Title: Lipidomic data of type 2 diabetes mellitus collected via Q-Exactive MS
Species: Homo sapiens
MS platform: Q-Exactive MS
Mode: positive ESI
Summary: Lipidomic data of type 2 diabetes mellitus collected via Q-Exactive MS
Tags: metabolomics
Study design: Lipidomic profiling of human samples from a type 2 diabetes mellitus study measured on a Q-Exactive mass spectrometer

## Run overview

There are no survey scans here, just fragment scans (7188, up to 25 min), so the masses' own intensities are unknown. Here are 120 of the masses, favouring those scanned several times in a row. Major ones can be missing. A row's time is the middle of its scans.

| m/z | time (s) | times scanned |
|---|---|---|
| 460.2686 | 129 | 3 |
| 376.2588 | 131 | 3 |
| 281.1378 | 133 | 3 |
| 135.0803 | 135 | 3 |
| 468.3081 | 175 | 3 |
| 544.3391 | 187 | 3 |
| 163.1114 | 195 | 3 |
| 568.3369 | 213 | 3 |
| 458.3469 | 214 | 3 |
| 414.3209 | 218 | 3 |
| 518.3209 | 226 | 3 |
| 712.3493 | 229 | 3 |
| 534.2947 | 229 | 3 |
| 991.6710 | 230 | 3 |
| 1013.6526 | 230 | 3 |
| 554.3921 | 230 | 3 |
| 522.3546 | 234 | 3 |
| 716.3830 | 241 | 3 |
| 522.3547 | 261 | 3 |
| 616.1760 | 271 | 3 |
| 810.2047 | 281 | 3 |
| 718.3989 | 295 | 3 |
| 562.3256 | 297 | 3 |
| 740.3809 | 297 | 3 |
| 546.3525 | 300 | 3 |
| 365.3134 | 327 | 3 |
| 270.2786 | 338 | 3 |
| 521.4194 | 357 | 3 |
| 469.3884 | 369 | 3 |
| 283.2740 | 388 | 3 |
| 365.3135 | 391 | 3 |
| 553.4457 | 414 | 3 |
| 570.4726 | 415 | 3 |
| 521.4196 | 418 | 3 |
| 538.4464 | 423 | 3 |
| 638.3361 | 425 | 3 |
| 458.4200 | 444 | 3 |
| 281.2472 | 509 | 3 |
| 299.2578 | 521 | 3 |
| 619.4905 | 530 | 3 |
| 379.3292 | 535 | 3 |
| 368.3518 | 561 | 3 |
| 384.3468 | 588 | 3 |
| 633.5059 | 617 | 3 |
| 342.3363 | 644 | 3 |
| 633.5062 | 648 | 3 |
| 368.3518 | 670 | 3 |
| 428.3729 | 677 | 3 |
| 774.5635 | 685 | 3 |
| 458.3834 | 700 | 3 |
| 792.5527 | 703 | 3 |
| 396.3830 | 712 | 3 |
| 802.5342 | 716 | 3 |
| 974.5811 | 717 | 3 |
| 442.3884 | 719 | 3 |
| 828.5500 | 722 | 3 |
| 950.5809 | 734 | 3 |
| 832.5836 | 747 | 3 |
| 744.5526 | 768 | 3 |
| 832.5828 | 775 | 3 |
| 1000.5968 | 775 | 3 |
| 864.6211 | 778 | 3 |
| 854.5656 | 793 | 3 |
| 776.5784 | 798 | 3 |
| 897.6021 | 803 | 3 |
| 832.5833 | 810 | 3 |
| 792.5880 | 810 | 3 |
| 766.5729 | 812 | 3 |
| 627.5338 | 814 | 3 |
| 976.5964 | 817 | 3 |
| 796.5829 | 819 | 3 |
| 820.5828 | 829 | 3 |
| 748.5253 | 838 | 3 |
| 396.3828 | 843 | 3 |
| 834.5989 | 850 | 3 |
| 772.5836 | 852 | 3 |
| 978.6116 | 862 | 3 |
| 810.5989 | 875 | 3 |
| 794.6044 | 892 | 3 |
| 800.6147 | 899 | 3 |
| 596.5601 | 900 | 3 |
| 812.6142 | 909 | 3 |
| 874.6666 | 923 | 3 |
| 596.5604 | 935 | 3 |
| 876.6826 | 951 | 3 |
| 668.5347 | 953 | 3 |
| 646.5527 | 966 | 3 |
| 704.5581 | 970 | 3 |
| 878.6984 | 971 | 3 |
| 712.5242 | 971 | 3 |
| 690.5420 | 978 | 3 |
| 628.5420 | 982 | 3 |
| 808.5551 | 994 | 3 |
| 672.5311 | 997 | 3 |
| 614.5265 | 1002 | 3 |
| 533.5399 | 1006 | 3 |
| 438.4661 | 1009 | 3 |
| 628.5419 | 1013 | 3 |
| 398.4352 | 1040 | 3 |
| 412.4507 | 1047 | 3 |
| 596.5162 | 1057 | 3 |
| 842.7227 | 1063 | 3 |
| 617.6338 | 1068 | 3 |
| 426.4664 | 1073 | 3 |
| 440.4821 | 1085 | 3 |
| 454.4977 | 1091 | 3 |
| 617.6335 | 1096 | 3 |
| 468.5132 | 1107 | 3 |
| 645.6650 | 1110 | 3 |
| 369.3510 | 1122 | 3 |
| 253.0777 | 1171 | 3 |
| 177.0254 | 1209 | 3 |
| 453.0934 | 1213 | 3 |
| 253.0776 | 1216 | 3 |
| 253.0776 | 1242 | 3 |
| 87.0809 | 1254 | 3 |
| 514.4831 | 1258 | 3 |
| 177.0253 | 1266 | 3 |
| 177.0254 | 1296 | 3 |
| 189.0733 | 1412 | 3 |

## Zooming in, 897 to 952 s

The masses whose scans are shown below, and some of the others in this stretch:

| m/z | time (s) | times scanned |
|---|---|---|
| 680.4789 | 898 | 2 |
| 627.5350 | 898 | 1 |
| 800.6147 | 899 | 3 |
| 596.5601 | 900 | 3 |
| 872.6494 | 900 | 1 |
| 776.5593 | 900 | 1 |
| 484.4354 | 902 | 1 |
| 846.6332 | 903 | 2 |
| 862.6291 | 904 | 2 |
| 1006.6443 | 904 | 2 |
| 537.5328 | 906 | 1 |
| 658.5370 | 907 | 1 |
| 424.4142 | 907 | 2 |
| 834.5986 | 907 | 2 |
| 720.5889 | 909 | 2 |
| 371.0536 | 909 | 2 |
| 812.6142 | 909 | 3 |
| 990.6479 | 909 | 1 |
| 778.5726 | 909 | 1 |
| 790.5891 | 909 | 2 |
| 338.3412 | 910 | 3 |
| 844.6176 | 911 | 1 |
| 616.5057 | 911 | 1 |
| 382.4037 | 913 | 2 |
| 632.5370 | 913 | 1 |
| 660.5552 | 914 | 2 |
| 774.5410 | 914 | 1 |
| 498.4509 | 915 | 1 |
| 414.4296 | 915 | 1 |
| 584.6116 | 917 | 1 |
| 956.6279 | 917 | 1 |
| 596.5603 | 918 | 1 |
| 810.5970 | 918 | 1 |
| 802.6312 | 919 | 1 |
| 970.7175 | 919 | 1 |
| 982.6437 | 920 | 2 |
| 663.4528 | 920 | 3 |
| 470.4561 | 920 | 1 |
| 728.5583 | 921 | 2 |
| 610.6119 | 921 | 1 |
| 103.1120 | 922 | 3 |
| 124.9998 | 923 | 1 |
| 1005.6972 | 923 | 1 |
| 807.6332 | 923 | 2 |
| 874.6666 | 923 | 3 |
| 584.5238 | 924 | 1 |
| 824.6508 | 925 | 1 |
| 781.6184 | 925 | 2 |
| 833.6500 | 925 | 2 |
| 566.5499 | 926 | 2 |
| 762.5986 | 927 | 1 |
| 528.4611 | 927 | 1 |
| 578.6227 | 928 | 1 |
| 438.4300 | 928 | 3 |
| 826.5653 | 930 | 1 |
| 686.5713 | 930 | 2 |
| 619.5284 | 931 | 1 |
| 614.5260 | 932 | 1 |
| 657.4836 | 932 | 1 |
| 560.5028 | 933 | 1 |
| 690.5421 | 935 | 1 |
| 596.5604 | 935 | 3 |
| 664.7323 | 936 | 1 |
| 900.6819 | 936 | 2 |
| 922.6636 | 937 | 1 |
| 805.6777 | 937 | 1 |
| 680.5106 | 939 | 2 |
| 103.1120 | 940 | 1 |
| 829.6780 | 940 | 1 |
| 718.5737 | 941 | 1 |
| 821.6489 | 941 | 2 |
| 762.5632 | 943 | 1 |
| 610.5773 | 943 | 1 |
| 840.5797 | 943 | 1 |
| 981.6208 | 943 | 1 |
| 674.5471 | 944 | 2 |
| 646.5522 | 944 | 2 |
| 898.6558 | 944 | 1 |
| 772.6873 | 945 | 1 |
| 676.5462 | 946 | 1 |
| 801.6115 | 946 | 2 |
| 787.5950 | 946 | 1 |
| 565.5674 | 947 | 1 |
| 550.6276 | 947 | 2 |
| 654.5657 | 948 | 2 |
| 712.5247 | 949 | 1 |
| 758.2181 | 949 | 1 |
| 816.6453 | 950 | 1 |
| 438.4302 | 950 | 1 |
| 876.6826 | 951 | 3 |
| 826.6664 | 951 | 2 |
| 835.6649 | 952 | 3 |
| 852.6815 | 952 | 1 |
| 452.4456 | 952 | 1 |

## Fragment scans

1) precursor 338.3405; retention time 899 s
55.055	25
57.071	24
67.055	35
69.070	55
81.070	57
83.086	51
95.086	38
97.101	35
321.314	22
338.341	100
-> Tentatively the lipid FA 22:1 amide (C22H43NO, [M+H]+).
Peak formulas, by exact mass: 55.055 C4H7+; 57.071 C4H9+; 67.055 C5H7+; 69.070 C5H9+; 81.070 C6H9+; 83.086 C6H11+; 95.086 C7H11+; 97.101 C7H13+; 338.341 precursor

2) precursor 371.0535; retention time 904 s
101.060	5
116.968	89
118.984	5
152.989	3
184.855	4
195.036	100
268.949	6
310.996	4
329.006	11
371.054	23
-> Likely metal adduct ion.

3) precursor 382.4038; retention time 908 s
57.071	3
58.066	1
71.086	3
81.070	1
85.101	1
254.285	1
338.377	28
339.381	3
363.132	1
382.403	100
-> Composition C25H52NO+; not identified further.

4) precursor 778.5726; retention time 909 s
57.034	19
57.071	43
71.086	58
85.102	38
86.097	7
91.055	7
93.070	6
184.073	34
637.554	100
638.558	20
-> Best ion formula, uncertain: C45H81NO7P+.
Peak formulas, by exact mass: 57.034 C3H5O+; 57.071 C4H9+; 71.086 C5H11+; 85.102 C6H13+; 86.097 C5H12N+; 91.055 C7H7+; 93.070 C7H9+; 184.073 C5H15NO4P+

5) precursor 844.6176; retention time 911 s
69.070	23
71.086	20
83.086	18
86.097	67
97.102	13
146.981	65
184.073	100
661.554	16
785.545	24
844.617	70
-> Neutral losses: C3H9N to 785.545. Fragments with one fitting formula: 97.102 C7H13+, 86.097 C5H12N+, 83.086 C6H11+, 71.086 C5H11+, 69.070 C5H9+.

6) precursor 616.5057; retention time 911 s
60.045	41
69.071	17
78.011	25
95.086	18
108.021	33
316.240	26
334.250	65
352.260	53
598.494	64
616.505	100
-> Fragments with one fitting formula: 95.086 C7H11+, 69.071 C5H9+.

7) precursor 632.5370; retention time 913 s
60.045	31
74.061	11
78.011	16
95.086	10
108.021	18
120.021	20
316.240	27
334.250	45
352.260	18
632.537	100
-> Fragments with one fitting formula: 95.086 C7H11+, 74.061 C3H8NO+.

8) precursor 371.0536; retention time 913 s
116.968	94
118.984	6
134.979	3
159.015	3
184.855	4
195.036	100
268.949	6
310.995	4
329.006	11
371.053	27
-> Likely metal adduct ion.

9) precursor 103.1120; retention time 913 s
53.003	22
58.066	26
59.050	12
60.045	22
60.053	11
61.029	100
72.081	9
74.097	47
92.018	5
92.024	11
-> Fragments with one fitting formula: 74.097 C4H12N+, 72.081 C4H10N+.

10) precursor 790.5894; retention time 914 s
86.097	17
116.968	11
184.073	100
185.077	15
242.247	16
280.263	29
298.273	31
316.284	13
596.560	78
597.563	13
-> Fragments with one fitting formula: 86.097 C5H12N+.

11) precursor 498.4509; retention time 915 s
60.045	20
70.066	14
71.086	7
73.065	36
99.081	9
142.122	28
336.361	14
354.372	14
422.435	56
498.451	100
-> Composition C30H60NO4+; not identified further.
Peak formulas, by exact mass: 60.045 C2H6NO+; 70.066 C4H8N+; 71.086 C5H11+; 73.065 C4H9O+; 99.081 C6H11O+; 142.122 C8H16NO+; 498.451 precursor

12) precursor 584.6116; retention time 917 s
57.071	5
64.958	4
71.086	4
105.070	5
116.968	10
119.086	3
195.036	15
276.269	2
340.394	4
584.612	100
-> Fragments with one fitting formula: 119.086 C9H11+, 105.070 C8H9+, 71.086 C5H11+.

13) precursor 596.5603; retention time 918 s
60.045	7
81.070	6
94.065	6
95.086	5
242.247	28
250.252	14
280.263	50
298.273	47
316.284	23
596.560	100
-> Best ion formula, uncertain: C37H74NO4+.

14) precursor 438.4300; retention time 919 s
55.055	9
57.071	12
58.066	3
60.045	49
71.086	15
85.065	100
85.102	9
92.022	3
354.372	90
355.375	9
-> Best ion formula, uncertain: C28H56NO2+.
Peak formulas, by exact mass: 55.055 C4H7+; 57.071 C4H9+; 60.045 C2H6NO+; 71.086 C5H11+; 85.065 C5H9O+; 85.102 C6H13+

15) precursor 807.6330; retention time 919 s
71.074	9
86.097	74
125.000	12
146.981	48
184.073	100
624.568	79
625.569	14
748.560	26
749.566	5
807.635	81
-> Best ion formula, uncertain: C45H89N2NaO6P+.
Peak formulas, by exact mass: 86.097 C5H12N+; 146.981 C2H5NaO4P+; 624.568 C40H75NNaO2+ loss of C5H14NO4P; 807.635 precursor

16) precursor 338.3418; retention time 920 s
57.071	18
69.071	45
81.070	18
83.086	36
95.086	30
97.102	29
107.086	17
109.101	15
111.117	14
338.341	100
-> Likely formula C22H43NO ([M+H]+, ion C22H44NO+). Class: Fatty Acyls.
Peak formulas, by exact mass: 57.071 C4H9+; 69.071 C5H9+; 81.070 C6H9+; 83.086 C6H11+; 95.086 C7H11+; 97.102 C7H13+; 107.086 C8H11+; 109.101 C8H13+; 111.117 C8H15+; 338.341 precursor

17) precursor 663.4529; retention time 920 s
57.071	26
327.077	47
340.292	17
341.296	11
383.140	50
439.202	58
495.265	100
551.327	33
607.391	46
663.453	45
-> Composition C42H64O4P+; not identified further.

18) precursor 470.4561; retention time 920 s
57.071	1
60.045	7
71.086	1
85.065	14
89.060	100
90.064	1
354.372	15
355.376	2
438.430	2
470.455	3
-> Best ion formula, uncertain: C29H60NO3+.
Peak formulas, by exact mass: 60.045 C2H6NO+; 85.065 C5H9O+; 470.455 precursor

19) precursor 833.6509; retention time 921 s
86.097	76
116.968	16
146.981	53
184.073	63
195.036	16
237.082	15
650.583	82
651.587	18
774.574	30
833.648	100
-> Composition C47H91N2NaO6P+; not identified further.
Peak formulas, by exact mass: 86.097 C5H12N+; 833.648 precursor

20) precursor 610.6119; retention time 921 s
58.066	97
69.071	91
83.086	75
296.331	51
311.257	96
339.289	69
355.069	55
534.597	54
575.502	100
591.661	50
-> Best ion formula, uncertain: C39H80NO3+. The call may need more than this one scan.
Peak formulas, by exact mass: 58.066 C3H8N+; 69.071 C5H9+; 83.086 C6H11+; 296.331 C20H42N+; 534.597 C37H76N+ loss of C2H4O3

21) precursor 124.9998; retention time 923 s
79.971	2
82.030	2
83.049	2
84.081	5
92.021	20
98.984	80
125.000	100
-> Best ion formula, uncertain: C2H6O4P+. Possibly formed in the source.
Peak formulas, by exact mass: 98.984 H4O4P+ loss of C2H2; 125.000 precursor

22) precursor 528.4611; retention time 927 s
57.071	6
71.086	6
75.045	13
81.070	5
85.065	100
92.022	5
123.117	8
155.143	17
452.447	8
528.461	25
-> Best ion formula, uncertain: C31H62NO5+.
Peak formulas, by exact mass: 57.071 C4H9+; 71.086 C5H11+; 75.045 C3H7O2+; 81.070 C6H9+; 85.065 C5H9O+; 123.117 C9H15+; 155.143 C10H19O+; 452.447 C29H58NO2+ loss of C2H4O3; 528.461 precursor

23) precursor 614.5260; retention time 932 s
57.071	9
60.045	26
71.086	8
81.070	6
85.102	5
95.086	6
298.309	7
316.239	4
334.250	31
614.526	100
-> Fragments with one fitting formula: 95.086 C7H11+, 85.102 C6H13+, 81.070 C6H9+, 71.086 C5H11+.

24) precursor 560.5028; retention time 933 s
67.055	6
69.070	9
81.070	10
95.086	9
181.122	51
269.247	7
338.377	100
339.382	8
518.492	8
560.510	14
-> Best ion formula, uncertain: C36H66NO3+.

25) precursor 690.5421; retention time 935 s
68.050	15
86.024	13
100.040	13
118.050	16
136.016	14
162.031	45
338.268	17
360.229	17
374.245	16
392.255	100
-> Fragments with one fitting formula: 118.050 C4H8NO3+, 100.040 C4H6NO2+, 86.024 C3H4NO2+, 68.050 C4H6N+.

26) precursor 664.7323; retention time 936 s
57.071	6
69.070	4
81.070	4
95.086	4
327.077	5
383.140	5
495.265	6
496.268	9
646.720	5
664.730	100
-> Fragments with one fitting formula: 95.086 C7H11+, 81.070 C6H9+, 69.070 C5H9+.

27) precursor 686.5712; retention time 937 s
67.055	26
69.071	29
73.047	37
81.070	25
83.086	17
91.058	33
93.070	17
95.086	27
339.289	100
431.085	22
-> Composition C43H76NO5+; not identified further.

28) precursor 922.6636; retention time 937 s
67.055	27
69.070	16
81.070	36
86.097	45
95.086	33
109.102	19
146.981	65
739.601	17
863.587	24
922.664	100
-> Best ion formula, uncertain: C54H94NNaO7P+. Another ion of the same compound would help confirm this.
Peak formulas, by exact mass: 67.055 C5H7+; 69.070 C5H9+; 81.070 C6H9+; 86.097 C5H12N+; 95.086 C7H11+; 109.102 C8H13+; 146.981 C2H5NaO4P+; 922.664 precursor

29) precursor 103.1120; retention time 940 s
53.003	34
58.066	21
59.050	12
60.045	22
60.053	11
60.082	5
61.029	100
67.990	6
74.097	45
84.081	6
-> Fragments with one fitting formula: 74.097 C4H12N+.

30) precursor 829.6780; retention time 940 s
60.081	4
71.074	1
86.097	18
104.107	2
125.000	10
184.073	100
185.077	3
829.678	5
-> Best ion formula, uncertain: C47H94N2O7P+.
Peak formulas, by exact mass: 60.081 C3H10N+; 86.097 C5H12N+; 125.000 C2H6O4P+; 184.073 C5H15NO4P+; 829.678 precursor

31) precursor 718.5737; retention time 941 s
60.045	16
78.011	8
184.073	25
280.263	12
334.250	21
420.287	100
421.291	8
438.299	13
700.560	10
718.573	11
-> Candidate ion formulas, none certain: C42H76N3O6+ 0.11.

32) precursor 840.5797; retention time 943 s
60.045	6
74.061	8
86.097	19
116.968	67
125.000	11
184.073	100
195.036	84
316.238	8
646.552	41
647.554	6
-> Fragments with one fitting formula: 86.097 C5H12N+, 74.061 C3H8NO+, 60.045 C2H6NO+.

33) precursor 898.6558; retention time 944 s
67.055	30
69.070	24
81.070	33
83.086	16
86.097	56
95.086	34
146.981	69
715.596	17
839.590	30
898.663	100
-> Fragments with one fitting formula: 95.086 C7H11+, 86.097 C5H12N+, 83.086 C6H11+, 81.070 C6H9+, 69.070 C5H9+, 67.055 C5H7+.

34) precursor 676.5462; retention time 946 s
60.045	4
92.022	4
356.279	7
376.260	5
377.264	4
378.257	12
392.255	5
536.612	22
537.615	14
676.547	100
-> Fragments with one fitting formula: 60.045 C2H6NO+.

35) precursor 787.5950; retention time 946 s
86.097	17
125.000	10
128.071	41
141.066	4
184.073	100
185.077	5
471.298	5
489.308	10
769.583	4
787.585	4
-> Likely formula C43H80NO8P ([M+NH4]+, ion C43H84N2O8P+).
Peak formulas, by exact mass: 86.097 C5H12N+; 125.000 C2H6O4P+; 128.071 C6H10NO2+; 184.073 C5H15NO4P+; 471.298 C24H44N2O5P+; 489.308 C24H46N2O6P+

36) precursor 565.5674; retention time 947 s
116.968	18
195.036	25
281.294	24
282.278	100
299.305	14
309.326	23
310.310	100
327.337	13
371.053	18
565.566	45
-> Composition C36H73N2O2+; not identified further.

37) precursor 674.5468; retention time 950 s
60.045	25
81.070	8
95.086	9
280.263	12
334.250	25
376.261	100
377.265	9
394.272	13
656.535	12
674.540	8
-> Fragments with one fitting formula: 95.086 C7H11+, 81.070 C6H9+.

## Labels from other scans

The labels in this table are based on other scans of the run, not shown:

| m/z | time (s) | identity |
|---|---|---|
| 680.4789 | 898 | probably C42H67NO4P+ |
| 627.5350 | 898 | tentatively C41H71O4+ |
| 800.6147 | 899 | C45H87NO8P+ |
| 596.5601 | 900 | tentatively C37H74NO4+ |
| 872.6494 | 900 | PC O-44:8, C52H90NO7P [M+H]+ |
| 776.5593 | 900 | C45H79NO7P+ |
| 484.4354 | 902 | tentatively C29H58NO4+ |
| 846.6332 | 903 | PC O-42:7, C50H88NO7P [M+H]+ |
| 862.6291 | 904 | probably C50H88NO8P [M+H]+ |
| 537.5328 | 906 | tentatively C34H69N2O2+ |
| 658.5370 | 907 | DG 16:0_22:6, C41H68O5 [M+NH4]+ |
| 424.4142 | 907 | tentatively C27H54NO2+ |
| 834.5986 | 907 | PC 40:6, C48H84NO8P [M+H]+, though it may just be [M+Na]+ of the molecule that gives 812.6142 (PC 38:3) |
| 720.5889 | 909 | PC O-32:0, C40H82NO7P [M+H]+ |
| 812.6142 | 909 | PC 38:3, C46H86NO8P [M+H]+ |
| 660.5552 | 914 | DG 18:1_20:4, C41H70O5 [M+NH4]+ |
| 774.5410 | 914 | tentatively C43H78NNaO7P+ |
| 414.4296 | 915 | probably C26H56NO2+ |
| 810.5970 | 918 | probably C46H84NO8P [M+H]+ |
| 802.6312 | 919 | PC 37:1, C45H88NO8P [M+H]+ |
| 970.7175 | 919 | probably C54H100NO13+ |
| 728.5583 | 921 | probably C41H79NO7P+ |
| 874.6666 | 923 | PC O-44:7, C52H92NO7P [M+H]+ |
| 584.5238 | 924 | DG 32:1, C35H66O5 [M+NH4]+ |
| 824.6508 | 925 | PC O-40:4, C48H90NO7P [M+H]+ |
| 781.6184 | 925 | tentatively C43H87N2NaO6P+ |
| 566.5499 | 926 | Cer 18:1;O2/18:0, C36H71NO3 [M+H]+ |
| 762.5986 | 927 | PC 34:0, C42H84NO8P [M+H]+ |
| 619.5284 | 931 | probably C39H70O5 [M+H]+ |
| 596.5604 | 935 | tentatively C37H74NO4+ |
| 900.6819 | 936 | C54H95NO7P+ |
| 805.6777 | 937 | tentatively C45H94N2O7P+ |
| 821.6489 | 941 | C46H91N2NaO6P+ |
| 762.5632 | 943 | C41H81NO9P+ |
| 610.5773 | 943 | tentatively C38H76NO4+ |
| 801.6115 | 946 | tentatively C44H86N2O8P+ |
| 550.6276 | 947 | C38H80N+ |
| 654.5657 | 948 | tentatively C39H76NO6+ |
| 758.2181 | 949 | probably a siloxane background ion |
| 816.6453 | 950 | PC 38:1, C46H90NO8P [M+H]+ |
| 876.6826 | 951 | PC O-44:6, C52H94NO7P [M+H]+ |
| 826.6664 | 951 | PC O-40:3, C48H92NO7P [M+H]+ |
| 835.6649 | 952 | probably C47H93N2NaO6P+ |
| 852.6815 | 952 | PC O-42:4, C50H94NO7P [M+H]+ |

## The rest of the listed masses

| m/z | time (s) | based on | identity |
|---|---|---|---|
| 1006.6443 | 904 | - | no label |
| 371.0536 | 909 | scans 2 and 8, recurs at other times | probably a metal adduct ion (perhaps background, or a peak's tail) |
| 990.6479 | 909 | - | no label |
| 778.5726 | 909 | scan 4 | tentatively C45H81NO7P+ |
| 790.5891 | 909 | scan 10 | no label |
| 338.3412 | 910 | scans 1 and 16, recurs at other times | tentatively FA 22:1 amide, C22H43NO [M+H]+, usually a lab contaminant (perhaps background, or a peak's tail) |
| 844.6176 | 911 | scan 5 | no label |
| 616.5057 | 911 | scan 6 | no label |
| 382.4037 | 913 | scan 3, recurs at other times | probably C25H52NO+ (perhaps background, or a peak's tail) |
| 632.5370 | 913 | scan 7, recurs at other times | no label (perhaps background, or a peak's tail) |
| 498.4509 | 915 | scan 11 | C30H60NO4+ |
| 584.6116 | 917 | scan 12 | no label |
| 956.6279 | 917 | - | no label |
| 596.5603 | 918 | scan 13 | tentatively C37H74NO4+ |
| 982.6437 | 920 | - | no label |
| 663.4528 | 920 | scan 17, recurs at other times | probably C42H64O4P+ (perhaps background, or a peak's tail) |
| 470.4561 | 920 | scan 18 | tentatively C29H60NO3+ |
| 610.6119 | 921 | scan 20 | tentatively C39H80NO3+ |
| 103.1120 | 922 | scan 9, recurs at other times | no label (perhaps background, or a peak's tail) |
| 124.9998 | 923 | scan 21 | tentatively C2H6O4P+ |
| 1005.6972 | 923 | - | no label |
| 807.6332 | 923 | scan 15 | tentatively C45H89N2NaO6P+ |
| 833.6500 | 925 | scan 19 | C47H91N2NaO6P+ |
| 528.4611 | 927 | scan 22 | tentatively C31H62NO5+ |
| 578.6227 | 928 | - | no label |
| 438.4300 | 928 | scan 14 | tentatively C28H56NO2+ |
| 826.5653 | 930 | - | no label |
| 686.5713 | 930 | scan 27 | probably C43H76NO5+ |
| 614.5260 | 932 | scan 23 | no label |
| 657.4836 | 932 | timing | probably [M+K]+ of the molecule that gives 619.5284 (C39H70O5) |
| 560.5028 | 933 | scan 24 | tentatively C36H66NO3+ |
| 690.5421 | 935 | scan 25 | no label |
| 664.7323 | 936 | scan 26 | no label |
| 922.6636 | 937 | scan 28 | tentatively C54H94NNaO7P+ |
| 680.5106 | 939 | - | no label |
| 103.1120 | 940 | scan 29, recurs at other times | no label (perhaps background, or a peak's tail) |
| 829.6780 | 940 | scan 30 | tentatively C47H94N2O7P+ |
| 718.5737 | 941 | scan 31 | no label |
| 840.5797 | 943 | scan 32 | no label |
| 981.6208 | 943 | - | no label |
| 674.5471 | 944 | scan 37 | no label |
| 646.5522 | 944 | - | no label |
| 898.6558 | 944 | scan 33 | no label |
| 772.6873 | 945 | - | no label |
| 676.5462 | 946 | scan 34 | no label |
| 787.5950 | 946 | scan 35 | probably C43H80NO8P [M+NH4]+ |
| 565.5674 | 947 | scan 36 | probably C36H73N2O2+ |
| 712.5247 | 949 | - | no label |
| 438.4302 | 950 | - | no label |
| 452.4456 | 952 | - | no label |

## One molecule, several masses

- At 931 s, 2 masses probably come from one molecule, C39H70O5: 619.5284 [M+H]+ and 657.4836 [M+K]+.